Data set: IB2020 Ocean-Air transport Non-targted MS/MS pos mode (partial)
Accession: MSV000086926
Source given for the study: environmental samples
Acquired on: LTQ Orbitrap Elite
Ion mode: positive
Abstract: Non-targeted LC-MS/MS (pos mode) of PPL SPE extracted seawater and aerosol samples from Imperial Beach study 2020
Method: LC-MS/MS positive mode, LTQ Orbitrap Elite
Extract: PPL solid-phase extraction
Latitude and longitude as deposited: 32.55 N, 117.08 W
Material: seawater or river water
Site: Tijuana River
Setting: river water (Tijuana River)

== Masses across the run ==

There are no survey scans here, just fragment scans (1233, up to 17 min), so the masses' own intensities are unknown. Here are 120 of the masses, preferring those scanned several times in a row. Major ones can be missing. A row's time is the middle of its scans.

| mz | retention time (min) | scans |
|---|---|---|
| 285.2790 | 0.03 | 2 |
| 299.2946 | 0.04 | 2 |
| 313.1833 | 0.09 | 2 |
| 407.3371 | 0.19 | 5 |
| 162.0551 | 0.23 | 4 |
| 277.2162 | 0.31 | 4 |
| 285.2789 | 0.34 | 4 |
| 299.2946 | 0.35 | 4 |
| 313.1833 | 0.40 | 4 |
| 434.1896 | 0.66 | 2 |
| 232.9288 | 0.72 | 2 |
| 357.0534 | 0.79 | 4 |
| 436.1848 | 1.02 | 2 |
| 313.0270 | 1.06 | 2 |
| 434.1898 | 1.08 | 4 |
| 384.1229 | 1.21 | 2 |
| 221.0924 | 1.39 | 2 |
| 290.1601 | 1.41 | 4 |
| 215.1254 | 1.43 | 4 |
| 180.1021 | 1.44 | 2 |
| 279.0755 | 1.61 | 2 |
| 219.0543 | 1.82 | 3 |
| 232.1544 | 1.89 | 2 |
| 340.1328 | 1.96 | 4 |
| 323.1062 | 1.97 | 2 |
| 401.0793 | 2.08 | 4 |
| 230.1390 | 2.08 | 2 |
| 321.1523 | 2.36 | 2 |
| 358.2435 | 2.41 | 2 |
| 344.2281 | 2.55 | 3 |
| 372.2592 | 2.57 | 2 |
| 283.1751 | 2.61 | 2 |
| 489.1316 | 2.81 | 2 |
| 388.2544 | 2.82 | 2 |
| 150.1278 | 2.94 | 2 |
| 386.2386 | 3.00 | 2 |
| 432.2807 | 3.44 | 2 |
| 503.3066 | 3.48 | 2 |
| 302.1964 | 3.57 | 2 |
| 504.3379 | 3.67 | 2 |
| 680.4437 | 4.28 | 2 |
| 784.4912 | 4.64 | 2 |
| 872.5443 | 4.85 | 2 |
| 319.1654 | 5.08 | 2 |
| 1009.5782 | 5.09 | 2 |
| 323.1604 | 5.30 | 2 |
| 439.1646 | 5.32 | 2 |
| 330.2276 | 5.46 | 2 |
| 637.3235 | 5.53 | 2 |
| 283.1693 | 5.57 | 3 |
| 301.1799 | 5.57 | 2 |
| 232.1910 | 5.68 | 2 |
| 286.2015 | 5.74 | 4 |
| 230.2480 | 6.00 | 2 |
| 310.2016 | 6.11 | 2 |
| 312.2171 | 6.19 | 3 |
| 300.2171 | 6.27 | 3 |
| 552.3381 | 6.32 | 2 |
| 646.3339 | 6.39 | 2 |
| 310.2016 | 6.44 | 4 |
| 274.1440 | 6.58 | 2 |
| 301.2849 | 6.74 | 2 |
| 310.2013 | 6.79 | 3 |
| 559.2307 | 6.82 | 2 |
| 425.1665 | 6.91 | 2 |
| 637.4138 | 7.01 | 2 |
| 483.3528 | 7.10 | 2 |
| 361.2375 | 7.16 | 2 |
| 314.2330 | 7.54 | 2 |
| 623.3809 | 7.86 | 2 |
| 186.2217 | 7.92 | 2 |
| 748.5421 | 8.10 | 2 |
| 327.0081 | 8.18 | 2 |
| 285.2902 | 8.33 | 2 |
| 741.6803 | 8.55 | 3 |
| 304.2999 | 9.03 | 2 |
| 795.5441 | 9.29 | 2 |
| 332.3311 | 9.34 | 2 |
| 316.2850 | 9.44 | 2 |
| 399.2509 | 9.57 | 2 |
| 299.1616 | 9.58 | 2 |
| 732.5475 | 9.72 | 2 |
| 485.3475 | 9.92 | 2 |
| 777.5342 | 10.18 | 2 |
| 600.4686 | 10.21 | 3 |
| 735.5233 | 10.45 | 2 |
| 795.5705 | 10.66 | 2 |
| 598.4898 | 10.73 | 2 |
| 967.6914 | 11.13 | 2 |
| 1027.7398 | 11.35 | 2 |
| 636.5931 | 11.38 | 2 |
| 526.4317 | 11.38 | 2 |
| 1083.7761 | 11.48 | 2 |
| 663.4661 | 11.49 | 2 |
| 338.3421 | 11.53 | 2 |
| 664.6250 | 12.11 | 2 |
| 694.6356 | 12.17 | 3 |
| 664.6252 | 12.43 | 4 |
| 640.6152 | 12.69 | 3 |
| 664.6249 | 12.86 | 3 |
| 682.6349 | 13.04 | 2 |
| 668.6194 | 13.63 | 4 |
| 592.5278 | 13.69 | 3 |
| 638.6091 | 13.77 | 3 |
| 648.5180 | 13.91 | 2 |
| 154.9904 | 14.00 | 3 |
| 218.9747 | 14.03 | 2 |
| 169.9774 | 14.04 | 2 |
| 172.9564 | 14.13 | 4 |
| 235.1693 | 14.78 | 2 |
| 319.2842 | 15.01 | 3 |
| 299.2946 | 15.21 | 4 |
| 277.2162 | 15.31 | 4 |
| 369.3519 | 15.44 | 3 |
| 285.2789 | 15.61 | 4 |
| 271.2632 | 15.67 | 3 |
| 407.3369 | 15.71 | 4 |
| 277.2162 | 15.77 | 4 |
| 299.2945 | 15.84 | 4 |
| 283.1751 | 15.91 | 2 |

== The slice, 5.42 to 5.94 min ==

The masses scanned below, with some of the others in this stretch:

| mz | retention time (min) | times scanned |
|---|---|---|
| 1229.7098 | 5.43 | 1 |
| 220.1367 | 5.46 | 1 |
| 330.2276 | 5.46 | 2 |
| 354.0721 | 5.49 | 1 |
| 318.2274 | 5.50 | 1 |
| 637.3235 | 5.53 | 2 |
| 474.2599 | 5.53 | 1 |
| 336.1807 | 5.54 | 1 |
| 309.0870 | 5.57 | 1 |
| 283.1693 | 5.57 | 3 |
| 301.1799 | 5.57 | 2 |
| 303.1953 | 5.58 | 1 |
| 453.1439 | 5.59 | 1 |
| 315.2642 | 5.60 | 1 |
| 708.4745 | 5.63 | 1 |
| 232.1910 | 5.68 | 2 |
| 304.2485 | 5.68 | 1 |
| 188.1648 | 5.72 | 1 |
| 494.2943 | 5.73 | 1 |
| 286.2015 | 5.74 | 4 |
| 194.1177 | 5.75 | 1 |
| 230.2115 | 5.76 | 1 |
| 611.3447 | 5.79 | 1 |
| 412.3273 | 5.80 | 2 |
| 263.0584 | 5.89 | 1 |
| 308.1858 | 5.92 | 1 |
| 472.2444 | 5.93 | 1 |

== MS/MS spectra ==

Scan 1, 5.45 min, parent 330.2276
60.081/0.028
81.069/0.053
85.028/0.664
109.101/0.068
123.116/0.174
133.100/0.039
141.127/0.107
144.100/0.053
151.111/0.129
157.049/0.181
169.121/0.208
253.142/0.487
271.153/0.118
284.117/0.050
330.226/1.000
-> Lipid: CAR 10:1;O (C17H31NO5, [M+H]+).
Fragment ions: m/z 60.081 C3H10N+; m/z 81.069 C6H9+; m/z 85.028 C4H5O2+; m/z 109.101 C8H13+; m/z 123.116 C9H15+; m/z 133.100 C10H13+; m/z 141.127 C9H17O+ (loss of C8H15NO4); m/z 151.111 C10H15O+ (loss of C7H17NO4); m/z 157.049 C7H9O4+ (loss of C10H23NO); m/z 169.121 C10H17O2+ (loss of C7H15NO3); m/z 253.142 C14H21O4+; m/z 271.153 C14H23O5+ (loss of C3H9N); m/z 330.226 C17H32NO5+ precursor

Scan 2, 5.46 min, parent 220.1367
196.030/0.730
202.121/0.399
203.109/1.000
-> Tentative composition C10H22NO2S+.

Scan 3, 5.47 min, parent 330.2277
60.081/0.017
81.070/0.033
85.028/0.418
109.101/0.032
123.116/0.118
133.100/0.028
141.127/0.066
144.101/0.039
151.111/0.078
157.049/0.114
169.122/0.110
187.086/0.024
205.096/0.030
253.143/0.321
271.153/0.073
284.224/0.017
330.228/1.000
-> CAR 10:1;O, C17H31NO5, [M+H]+; acylcarnitine by its class-specific fragments.
Fragment ions: m/z 60.081 C3H10N+; m/z 81.070 C6H9+; m/z 85.028 C4H5O2+; m/z 109.101 C8H13+; m/z 123.116 C9H15+; m/z 133.100 C10H13+; m/z 141.127 C9H17O+ (loss of C8H15NO4); m/z 144.101 C7H14NO2+ (loss of C10H18O3); m/z 151.111 C10H15O+ (loss of C7H17NO4); m/z 157.049 C7H9O4+ (loss of C10H23NO); m/z 169.122 C10H17O2+ (loss of C7H15NO3); m/z 253.143 C14H21O4+; m/z 271.153 C14H23O5+ (loss of C3H9N); m/z 330.228 C17H32NO5+ precursor

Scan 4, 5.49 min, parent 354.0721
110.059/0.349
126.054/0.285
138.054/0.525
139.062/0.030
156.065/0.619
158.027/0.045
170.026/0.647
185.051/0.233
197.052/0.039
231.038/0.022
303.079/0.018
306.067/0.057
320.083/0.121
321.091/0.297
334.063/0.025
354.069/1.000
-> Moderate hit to 4'-O-Demethyl pantoprazole sulfide, c12cc(OC(F)F)ccc1nc(SCc1[nH]ccc(=O)c1OC)[nH]2; C15H13F2N3O3S as [M+H]+. The formula is firmer than the structure.
Fragment ions: m/z 110.059 C6H8NO+; m/z 126.054 C6H8NO2+; m/z 138.054 C7H8NO2+; m/z 170.026 C7H8NO2S+ (loss of C8H6F2N2O); m/z 185.051 C8H7F2N2O+ (loss of C7H7NO2S); m/z 306.067 C14H10F2N3O3+ (loss of CH4S); m/z 320.083 C15H12F2N3O3+ (loss of H2S); m/z 321.091 C15H13F2N3O3+•; m/z 354.069 C15H14F2N3O3S+ precursor

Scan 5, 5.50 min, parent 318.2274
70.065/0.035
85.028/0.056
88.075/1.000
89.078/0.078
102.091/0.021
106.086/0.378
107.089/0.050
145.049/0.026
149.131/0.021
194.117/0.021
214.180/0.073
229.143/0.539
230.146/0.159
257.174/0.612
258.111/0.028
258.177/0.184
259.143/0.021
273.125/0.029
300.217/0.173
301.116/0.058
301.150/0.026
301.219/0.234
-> Formula candidates: C16H32NO5+ 0.91. If right, neutral C16H31NO5, [M+H]+. Under C16H32NO5+: assigned product ions: 257.174 C14H25O4+, 229.143 C12H21O4+, 214.180 C12H24NO2+, 106.086 C4H12NO2+, 88.075 C4H10NO+, 85.028 C4H5O2+. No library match.

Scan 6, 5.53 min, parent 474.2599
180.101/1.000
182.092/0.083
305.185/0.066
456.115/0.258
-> Tentative composition C25H36N3O6+. A better scan would help confirm this. Confidence 0.79.
Fragment ions: m/z 180.101 C10H14NO2+; m/z 182.092 C8H12N3O2+; m/z 305.185 C17H25N2O3+ (loss of C8H11NO3)

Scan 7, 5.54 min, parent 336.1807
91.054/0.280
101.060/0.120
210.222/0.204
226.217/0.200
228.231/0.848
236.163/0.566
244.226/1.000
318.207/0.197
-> Low-mass fragments fit 101.060 C5H9O2+, 91.054 C7H7+. No formula scored well. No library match.

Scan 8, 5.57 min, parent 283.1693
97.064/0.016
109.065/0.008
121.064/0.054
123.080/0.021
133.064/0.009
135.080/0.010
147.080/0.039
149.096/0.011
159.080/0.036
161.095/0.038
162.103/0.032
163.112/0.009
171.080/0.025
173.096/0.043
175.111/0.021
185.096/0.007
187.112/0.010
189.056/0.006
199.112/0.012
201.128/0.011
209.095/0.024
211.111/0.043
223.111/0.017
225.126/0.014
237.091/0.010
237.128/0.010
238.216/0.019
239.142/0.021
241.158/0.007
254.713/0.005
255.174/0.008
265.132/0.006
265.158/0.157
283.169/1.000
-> Composition C19H23O2+; not identified further. Confidence 1.00. Class: Steroids and steroid derivatives.
Fragment ions: m/z 97.064 C6H9O+ (loss of C13H14O); m/z 109.065 C7H9O+ (loss of C12H14O); m/z 121.064 C8H9O+ (loss of C11H14O); m/z 123.080 C8H11O+ (loss of C11H12O); m/z 133.064 C9H9O+ (loss of C10H14O); m/z 135.080 C9H11O+ (loss of C10H12O); m/z 147.080 C10H11O+ (loss of C9H12O); m/z 149.096 C10H13O+ (loss of C9H10O); m/z 159.080 C11H11O+ (loss of C8H12O); m/z 161.095 C11H13O+ (loss of C8H10O); m/z 162.103 C11H14O+•; m/z 171.080 C12H11O+ (loss of C7H12O); m/z 173.096 C12H13O+ (loss of C7H10O); m/z 175.111 C12H15O+ (loss of C7H8O); m/z 185.096 C13H13O+ (loss of C6H10O); m/z 209.095 C15H13O+ (loss of C4H10O); m/z 211.111 C15H15O+ (loss of C4H8O); m/z 223.111 C16H15O+ (loss of C3H8O); m/z 225.126 C16H17O+ (loss of C3H6O); m/z 239.142 C17H19O+ (loss of C2H4O); m/z 241.158 C17H21O+ (loss of C2H2O); m/z 255.174 C18H23O+ (loss of CO); m/z 265.158 C19H21O+ (loss of H2O); m/z 283.169 C19H23O2+ precursor

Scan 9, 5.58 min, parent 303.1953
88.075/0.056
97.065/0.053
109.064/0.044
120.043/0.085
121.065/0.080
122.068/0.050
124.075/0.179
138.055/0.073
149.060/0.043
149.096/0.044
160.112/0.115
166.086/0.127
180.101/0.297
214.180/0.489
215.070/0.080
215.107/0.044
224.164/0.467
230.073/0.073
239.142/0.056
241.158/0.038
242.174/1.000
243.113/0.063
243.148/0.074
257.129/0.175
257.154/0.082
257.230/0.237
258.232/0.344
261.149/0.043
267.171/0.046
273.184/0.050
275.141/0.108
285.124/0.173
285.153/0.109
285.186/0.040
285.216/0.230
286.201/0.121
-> Low-mass fragments fit 124.075 C7H10NO+, 121.065 C8H9O+, 97.065 C6H9O+, 88.075 C4H10NO+. No formula scored well. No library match.

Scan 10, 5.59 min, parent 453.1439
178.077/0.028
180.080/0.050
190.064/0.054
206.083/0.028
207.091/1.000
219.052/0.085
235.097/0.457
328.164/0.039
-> C22H22ClN6O3+; most likely C22H21ClN6O3 as [M+H]+. No structure assigned. Confidence 0.91.
Ranked candidates for C22H21ClN6O3 [M+H]+: CC(O)CCc1nc(Cl)c(C(=O)O)n1Cc1ccc(-c2ccccc2-c2nn[nH]n2)cc1 (in silico) (9%); CCCC(O)c1nc(Cl)c(C(=O)O)n1Cc1ccc(-c2ccccc2-c2nn[nH]n2)cc1 (in silico) (3%); none of these (88%)
Fragment ions: m/z 180.080 C13H10N+; m/z 190.064 C14H8N+; m/z 207.091 C14H11N2+; m/z 219.052 C8H12ClN2O3+; m/z 235.097 C14H11N4+

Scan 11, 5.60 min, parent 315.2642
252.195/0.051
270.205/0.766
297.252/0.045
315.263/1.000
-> C17H35N2O3+; most likely C17H34N2O3 as [M+H]+. No structure assigned. Confidence 0.70.
Fragment ions: m/z 252.195 C15H26NO2+; m/z 270.205 C15H28NO3+ (loss of C2H7N); m/z 297.252 C17H33N2O2+ (loss of H2O); m/z 315.263 C17H35N2O3+ precursor

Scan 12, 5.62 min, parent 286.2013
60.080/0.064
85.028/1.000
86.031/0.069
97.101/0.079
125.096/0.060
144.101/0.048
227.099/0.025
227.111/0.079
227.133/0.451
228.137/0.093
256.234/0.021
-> C15H27NO4, seen as [M+H]+: CAR 8:1.
Fragment ions: m/z 85.028 C4H5O2+; m/z 97.101 C7H13+ (loss of C8H15NO4); m/z 125.096 C8H13O+ (loss of C7H15NO3); m/z 144.101 C7H14NO2+ (loss of C8H14O2)

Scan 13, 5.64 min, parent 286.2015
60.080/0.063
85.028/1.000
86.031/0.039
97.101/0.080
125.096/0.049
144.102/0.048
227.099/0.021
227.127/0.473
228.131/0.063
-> Lipid CAR 8:1 (C15H27NO4, [M+H]+), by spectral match. The chain is known only by its carbons and double bonds.
Fragment ions: m/z 85.028 C4H5O2+; m/z 97.101 C7H13+ (loss of C8H15NO4); m/z 125.096 C8H13O+ (loss of C7H15NO3); m/z 144.102 C7H14NO2+ (loss of C8H14O2); m/z 227.127 C12H19O4+ (loss of C3H9N)

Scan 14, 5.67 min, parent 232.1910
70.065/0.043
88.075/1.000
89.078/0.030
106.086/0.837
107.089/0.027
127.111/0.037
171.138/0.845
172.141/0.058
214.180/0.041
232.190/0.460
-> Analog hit: Lauryl diethanolamide | CCCCCCCCCCCC(=O)N(CCO)CCO | [M+H]+ | delta -56.0626 | -C4H8. So [M+H]+ of C12H25NO3. Probably C4H8 fewer (shorter chain); the site is not known. The formula is firmer than the structure.
Fragment ions: m/z 70.065 C4H8N+ (loss of C8H18O3); m/z 88.075 C4H10NO+ (loss of C8H16O2); m/z 106.086 C4H12NO2+ (loss of C8H14O); m/z 127.111 C8H15O+ (loss of C4H11NO2); m/z 171.138 C10H19O2+ (loss of C2H7NO); m/z 214.180 C12H24NO2+ (loss of H2O); m/z 232.190 C12H26NO3+ precursor

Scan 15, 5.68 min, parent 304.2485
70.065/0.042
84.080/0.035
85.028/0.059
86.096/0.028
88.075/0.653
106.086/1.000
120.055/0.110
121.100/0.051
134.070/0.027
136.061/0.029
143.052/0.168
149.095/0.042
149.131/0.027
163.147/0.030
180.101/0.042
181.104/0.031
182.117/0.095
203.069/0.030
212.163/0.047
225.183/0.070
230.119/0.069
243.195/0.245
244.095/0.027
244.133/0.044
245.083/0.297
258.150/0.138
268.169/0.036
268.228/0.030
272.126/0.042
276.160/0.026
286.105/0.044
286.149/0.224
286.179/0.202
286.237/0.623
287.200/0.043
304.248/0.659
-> Tentative composition C16H34NO4+. A better scan would help confirm this. Confidence 0.69.
Fragment ions: m/z 70.065 C4H8N+; m/z 85.028 C4H5O2+; m/z 88.075 C4H10NO+; m/z 106.086 C4H12NO2+ (loss of C12H22O2); m/z 121.100 C9H13+; m/z 149.095 C10H13O+; m/z 225.183 C14H25O2+; m/z 243.195 C14H27O3+ (loss of C2H7NO); m/z 286.237 C16H32NO3+ (loss of H2O); m/z 304.248 C16H34NO4+ precursor

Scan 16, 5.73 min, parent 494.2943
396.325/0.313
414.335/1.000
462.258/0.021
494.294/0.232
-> Tentative composition C27H44NO5S+. Confidence 0.82.
Fragment ions: m/z 396.325 C27H42NO+ (loss of H2O4S); m/z 414.335 C27H44NO2+ (loss of SO3); m/z 494.294 C27H44NO5S+ precursor

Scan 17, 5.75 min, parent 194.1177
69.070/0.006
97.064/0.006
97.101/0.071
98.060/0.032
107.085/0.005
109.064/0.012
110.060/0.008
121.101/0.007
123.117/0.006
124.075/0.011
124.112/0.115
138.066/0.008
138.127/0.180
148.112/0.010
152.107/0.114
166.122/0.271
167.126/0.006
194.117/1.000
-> Composition C11H16NO2+; not identified further. Confidence 0.92.
Fragment ions: m/z 97.101 C7H13+ (loss of C4H3NO2); m/z 98.060 C5H8NO+ (loss of C6H8O); m/z 109.064 C7H9O+ (loss of C4H7NO); m/z 124.075 C7H10NO+ (loss of C4H6O); m/z 124.112 C8H14N+ (loss of C3H2O2); m/z 138.127 C9H16N+ (loss of C2O2); m/z 152.107 C9H14NO+ (loss of C2H2O); m/z 166.122 C10H16NO+ (loss of CO); m/z 194.117 C11H16NO2+ precursor

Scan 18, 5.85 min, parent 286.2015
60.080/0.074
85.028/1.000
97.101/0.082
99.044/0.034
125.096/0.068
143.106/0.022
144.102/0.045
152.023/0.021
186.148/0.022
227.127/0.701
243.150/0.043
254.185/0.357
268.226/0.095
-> [M+H]+ of CAR 8:1, C15H27NO4 (rule-based lipid annotation).
Fragment ions: m/z 60.080 C3H10N+; m/z 85.028 C4H5O2+; m/z 97.101 C7H13+ (loss of C8H15NO4); m/z 125.096 C8H13O+ (loss of C7H15NO3); m/z 144.102 C7H14NO2+ (loss of C8H14O2); m/z 227.127 C12H19O4+ (loss of C3H9N)

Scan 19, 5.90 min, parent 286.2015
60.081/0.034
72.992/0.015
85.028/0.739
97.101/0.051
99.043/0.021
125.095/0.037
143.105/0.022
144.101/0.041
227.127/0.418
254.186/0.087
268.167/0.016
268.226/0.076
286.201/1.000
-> Level 3: CAR 8:1 | C15H27NO4 | [M+H]+.
Fragment ions: m/z 60.081 C3H10N+; m/z 85.028 C4H5O2+; m/z 97.101 C7H13+ (loss of C8H15NO4); m/z 125.095 C8H13O+ (loss of C7H15NO3); m/z 144.101 C7H14NO2+ (loss of C8H14O2); m/z 227.127 C12H19O4+ (loss of C3H9N); m/z 286.201 C15H28NO4+ precursor

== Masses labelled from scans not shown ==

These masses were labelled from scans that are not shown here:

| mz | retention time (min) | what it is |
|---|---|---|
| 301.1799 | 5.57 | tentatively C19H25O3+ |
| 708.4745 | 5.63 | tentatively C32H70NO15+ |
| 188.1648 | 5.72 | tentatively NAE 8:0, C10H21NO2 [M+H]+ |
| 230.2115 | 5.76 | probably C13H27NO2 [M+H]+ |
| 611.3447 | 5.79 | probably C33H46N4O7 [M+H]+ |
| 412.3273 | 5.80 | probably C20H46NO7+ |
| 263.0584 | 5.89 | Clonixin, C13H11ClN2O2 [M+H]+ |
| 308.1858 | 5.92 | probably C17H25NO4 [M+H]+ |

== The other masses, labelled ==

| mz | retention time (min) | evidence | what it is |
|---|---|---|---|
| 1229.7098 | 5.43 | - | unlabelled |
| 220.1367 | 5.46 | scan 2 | tentatively C10H22NO2S+ |
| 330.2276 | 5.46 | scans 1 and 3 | CAR 10:1;O, C17H31NO5 [M+H]+ |
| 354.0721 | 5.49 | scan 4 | tentatively 4'-O-Demethyl pantoprazole sulfide or an isomer, C15H13F2N3O3S [M+H]+ |
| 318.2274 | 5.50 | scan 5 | unlabelled |
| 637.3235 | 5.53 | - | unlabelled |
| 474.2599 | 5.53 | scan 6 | tentatively C25H36N3O6+ |
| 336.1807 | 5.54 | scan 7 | unlabelled |
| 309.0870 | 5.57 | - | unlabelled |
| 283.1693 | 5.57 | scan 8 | C19H23O2+ |
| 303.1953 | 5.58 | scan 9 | unlabelled |
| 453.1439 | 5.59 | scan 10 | probably C22H21ClN6O3 [M+H]+ |
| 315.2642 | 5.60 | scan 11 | probably C17H34N2O3 [M+H]+ |
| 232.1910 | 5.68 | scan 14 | probably C12H25NO3 [M+H]+ |
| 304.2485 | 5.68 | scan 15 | tentatively C16H34NO4+ |
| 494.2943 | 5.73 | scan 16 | tentatively C27H44NO5S+ |
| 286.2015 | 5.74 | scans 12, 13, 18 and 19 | putatively CAR 8:1, C15H27NO4 [M+H]+ |
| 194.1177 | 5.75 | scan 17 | C11H16NO2+ |
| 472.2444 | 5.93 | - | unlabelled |